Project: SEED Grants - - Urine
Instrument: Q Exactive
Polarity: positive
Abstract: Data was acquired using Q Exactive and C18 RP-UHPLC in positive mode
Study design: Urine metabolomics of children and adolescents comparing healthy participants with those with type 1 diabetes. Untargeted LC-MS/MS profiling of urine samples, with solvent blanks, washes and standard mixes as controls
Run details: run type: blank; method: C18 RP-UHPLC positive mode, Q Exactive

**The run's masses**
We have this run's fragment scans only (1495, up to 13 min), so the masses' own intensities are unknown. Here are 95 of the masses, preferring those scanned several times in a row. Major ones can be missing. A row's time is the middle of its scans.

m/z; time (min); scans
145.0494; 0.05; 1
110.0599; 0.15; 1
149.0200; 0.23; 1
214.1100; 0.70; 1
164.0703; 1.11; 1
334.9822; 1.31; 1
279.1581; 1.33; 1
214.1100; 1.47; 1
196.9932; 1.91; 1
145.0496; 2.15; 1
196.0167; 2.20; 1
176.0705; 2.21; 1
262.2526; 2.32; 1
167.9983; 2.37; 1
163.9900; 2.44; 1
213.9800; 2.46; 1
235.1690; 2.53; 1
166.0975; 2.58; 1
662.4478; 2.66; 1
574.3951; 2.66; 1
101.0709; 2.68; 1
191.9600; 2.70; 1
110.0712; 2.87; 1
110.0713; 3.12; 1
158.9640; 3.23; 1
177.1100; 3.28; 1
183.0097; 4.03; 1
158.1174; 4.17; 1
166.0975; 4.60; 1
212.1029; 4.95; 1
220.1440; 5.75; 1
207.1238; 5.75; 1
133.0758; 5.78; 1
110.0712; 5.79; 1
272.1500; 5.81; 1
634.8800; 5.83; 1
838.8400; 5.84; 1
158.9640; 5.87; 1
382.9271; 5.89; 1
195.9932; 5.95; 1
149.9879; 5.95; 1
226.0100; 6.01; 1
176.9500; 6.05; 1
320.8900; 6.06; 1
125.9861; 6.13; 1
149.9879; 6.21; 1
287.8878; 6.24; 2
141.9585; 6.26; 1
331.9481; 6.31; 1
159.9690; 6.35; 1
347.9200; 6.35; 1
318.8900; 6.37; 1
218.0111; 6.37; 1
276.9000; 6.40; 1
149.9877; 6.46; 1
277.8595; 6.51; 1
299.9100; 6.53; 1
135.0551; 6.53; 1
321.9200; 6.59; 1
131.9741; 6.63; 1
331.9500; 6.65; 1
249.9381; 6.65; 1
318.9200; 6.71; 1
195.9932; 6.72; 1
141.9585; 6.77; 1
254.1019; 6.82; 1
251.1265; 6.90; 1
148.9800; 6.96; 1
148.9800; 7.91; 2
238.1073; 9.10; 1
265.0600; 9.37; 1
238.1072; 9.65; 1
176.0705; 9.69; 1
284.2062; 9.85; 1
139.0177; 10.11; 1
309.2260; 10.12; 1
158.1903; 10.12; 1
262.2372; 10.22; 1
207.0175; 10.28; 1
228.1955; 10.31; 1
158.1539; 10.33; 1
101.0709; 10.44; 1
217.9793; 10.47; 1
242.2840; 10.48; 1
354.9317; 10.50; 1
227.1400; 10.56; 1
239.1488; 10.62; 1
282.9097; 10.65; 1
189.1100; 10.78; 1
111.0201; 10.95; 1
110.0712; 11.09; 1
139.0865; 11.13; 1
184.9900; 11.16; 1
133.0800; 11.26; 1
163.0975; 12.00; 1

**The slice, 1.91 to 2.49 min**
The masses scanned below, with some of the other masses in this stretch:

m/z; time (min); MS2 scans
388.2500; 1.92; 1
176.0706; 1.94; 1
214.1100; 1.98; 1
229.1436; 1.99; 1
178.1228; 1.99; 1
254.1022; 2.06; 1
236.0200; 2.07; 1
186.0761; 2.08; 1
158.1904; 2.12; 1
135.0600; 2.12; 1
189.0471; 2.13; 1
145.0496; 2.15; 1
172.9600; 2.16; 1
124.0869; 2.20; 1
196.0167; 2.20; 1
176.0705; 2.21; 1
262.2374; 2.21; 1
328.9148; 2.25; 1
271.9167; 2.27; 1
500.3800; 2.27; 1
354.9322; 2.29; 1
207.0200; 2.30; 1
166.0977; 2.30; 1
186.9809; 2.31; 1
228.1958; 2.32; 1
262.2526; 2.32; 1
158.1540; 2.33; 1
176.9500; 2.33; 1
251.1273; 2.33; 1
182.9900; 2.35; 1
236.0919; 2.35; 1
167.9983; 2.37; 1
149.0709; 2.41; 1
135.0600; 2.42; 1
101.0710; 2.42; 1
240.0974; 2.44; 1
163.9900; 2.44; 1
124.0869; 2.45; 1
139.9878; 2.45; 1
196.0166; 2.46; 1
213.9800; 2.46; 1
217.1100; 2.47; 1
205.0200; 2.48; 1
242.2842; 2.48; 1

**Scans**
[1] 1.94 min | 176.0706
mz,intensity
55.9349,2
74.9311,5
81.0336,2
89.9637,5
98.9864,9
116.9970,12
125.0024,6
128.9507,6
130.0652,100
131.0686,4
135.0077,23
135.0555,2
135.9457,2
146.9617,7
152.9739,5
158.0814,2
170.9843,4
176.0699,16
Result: C10H10NO2+; most likely C10H9NO2 as [M+H]+. No structure assigned. Estimated probability 0.99.
Ranked candidates for C10H9NO2 [M+H]+:
- 28% Indole-3-acetic acid, O=C(O)Cc1c[nH]c2ccccc12
- 72% none of these
Fragment ions:
- m/z 176.0699 C10H10NO2+ precursor
- m/z 130.0652 C9H8N+ (loss of CH2O2)

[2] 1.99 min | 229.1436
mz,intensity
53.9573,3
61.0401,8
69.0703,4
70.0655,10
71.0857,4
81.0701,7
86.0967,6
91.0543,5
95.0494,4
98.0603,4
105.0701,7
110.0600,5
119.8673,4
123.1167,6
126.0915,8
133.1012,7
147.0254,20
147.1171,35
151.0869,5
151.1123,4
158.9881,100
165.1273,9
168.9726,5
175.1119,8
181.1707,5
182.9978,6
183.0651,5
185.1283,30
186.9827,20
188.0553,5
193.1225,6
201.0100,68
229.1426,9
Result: Best ion formula, uncertain: C12H21O4+. This spectrum alone may not be enough to confirm it. Some main peaks are unassigned, so the spectrum may be mixed.

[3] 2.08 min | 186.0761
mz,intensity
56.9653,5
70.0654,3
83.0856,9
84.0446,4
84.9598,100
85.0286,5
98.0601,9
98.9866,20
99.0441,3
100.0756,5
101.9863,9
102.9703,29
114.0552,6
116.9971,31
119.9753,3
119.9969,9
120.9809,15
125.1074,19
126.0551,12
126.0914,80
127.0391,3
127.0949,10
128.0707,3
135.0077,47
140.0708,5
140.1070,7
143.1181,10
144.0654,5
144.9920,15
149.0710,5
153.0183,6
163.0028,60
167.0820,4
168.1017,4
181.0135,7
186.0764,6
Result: Ion formula C8H12NO4+; adduct and structure open. This ion alone may not settle the call. Some main peaks are unassigned, so the spectrum may be mixed.

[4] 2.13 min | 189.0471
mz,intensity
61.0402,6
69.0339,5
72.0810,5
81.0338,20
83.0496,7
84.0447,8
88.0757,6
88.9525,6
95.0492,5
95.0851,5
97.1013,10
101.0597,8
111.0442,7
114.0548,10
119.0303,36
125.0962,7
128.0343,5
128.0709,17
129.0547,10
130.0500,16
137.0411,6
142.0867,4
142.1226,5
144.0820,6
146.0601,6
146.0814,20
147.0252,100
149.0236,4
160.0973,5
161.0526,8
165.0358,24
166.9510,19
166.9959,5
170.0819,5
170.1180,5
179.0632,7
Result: Small ions: 130.0500 C5H8NO3+, 129.0547 C6H9O3+, 128.0709 C6H10NO2+, 128.0343 C5H6NO3+, 114.0548 C5H8NO2+, 111.0442 C6H7O2+.

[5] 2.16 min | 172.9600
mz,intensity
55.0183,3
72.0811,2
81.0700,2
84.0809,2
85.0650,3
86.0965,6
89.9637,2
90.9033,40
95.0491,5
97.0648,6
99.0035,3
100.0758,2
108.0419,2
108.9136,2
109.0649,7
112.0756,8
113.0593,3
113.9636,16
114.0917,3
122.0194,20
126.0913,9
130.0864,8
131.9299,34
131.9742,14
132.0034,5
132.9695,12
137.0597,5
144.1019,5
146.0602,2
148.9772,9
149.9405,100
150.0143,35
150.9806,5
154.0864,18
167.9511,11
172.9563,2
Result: Reads as inorganic or metal-containing ion. This scan alone may not settle the call. Estimated probability 0.78.

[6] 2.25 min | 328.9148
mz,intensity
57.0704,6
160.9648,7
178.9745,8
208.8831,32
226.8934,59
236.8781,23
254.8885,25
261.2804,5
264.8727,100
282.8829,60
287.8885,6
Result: Reads as inorganic or metal-containing ion. Estimated probability 0.80.

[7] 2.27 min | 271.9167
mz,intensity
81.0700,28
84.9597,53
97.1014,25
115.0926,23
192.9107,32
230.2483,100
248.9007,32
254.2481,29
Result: Best ion formula, uncertain: C5HCl2N5NaOS+.

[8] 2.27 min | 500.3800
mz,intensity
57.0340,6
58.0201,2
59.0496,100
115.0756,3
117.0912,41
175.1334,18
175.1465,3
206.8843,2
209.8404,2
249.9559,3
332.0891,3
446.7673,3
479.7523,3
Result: PPG (8), CC(O)COC(C)COC(C)COC(C)COC(C)COC(C)COC(C)COC(C)CO or a close isomer (C24H50O9, [M+NH4]+). Estimated probability 0.97.
Ranked candidates for C24H50O9 [M+NH4]+:
- 38% PPG (8), CC(O)COC(C)COC(C)COC(C)COC(C)COC(C)COC(C)COC(C)CO
- 6% CC(O)COC(C)COC(C)COC(C)COCC(C)OCC(C)OCC(C)OCC(C)O
- 56% none of these
Fragment ions:
- m/z 175.1334 C9H19O3+
- m/z 117.0912 C6H13O2+
- m/z 59.0496 C3H7O+
- m/z 57.0340 C3H5O+

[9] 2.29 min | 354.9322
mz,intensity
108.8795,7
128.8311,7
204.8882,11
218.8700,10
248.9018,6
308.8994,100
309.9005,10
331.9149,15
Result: Reads as inorganic or metal-containing ion. Estimated probability 0.80.

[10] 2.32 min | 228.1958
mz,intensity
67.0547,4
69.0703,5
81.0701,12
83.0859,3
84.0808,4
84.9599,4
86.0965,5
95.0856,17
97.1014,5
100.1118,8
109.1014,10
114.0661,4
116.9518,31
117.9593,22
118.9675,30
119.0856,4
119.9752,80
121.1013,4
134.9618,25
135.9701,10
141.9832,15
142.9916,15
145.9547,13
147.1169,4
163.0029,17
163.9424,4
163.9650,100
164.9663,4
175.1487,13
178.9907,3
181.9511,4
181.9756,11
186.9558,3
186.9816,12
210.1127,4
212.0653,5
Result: Best ion formula, uncertain: C13H26NO2+. Some main peaks are unassigned, so the spectrum may be mixed.

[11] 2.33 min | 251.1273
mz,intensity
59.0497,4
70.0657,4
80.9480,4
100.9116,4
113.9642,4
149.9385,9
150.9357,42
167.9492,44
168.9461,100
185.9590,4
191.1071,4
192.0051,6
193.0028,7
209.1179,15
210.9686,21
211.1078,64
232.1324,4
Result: Best ion formula, uncertain: C14H19O4+. This spectrum alone may not be enough to confirm it. Some main peaks are unassigned, so the spectrum may be mixed.

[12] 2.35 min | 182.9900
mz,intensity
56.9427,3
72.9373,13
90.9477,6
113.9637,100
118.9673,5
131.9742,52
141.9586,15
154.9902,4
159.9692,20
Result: Reads as inorganic or metal-containing ion. Estimated probability 0.80.

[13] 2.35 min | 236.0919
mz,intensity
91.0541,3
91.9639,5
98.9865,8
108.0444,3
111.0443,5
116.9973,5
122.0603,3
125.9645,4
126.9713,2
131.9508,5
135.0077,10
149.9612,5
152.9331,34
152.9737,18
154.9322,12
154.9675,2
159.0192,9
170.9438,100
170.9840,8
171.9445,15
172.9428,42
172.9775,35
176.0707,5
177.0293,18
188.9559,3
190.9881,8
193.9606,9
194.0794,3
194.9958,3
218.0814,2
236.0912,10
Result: Reads as inorganic or metal-containing ion. Estimated probability 0.80.

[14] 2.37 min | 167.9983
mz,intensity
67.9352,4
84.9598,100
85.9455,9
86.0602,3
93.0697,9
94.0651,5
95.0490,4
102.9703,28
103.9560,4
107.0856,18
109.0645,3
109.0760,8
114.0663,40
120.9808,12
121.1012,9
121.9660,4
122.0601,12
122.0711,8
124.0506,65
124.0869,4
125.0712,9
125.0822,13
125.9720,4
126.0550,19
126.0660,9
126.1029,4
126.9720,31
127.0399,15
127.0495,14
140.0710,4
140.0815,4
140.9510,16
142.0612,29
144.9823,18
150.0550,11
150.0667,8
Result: Reads as inorganic or metal-containing ion. This scan alone may not settle the call. Estimated probability 0.78.

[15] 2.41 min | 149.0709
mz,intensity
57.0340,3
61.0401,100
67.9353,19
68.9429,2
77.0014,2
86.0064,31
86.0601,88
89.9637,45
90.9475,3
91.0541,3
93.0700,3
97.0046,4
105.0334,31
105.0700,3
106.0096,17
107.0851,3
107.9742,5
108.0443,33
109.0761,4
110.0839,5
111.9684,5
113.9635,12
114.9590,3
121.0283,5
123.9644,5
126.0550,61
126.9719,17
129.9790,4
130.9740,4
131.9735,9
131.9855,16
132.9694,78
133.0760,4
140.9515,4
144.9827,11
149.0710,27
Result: Best ion formula, uncertain: C8H9N2O+.

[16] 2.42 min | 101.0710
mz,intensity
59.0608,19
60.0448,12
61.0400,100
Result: Best ion formula, uncertain: C4H9N2O+. Estimated probability 0.80.
Fragment ions:
- m/z 60.0448 C2H6NO+ (loss of C2H3N)
- m/z 59.0608 C2H7N2+ (loss of C2H2O)

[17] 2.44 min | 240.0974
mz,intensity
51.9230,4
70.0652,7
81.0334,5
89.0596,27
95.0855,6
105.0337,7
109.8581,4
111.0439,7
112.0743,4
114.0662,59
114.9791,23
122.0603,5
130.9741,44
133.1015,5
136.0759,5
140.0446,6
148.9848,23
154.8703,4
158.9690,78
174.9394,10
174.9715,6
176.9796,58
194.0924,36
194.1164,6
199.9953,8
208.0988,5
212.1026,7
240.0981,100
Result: Best ion formula, uncertain: C10H14N3O4+. This spectrum alone may not be enough to confirm it.

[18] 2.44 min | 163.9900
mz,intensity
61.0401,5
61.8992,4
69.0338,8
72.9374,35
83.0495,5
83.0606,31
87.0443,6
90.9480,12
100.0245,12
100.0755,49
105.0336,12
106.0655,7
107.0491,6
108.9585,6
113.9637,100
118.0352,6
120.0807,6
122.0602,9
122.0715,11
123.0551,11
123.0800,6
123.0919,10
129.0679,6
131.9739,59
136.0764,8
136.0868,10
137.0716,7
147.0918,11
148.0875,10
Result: Probably not a sample metabolite as such: iron adduct ion, FeC5H6N3+. Estimated probability 0.77.

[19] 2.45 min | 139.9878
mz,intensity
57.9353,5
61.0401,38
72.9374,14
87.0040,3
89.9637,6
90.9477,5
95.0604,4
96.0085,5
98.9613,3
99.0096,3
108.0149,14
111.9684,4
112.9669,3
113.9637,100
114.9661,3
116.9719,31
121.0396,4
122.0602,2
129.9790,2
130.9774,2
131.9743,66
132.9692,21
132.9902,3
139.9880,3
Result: Reads as inorganic or metal-containing ion. This scan alone may not settle the call. Estimated probability 0.78.

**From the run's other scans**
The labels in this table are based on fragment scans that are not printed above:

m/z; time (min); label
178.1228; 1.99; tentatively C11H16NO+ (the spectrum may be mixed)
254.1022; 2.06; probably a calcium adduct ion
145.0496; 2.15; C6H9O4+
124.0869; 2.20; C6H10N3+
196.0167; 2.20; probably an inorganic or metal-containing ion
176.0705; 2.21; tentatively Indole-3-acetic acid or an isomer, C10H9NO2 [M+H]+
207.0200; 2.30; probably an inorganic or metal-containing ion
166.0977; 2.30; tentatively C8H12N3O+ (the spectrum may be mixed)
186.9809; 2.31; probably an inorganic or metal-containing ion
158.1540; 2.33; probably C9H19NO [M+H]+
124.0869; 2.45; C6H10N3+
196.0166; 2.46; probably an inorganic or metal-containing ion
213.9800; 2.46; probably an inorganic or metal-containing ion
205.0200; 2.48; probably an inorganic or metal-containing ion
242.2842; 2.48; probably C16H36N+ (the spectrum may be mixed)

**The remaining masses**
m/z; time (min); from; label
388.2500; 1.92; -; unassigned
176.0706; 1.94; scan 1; probably C10H9NO2 [M+H]+
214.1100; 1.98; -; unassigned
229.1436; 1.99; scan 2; tentatively C12H21O4+ (the spectrum may be mixed)
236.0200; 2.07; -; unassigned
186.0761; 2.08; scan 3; probably C8H12NO4+ (the spectrum may be mixed)
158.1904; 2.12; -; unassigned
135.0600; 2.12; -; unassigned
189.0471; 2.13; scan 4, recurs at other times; unassigned (perhaps background, or a peak's tail)
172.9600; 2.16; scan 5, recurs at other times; probably an inorganic or metal-containing ion (perhaps background, or a peak's tail)
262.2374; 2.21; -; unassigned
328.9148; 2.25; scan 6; probably an inorganic or metal-containing ion
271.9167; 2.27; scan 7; tentatively C5HCl2N5NaOS+
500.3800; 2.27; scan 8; PPG (8) or an isomer, C24H50O9 [M+NH4]+, usually a lab contaminant
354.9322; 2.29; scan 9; probably an inorganic or metal-containing ion
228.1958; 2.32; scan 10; tentatively C13H26NO2+ (the spectrum may be mixed)
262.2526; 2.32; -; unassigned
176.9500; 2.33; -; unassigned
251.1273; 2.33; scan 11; tentatively C14H19O4+ (the spectrum may be mixed)
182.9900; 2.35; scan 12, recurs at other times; probably an inorganic or metal-containing ion (perhaps background, or a peak's tail)
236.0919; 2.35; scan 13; probably an inorganic or metal-containing ion
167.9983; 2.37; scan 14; probably an inorganic or metal-containing ion
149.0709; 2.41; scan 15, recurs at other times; tentatively C8H9N2O+ (perhaps background, or a peak's tail)
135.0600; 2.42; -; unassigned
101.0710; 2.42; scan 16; tentatively C4H9N2O+
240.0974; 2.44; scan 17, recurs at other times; tentatively C10H14N3O4+ (perhaps background, or a peak's tail)
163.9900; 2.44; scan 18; probably an iron adduct ion
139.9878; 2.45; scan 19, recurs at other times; probably an inorganic or metal-containing ion (perhaps background, or a peak's tail)
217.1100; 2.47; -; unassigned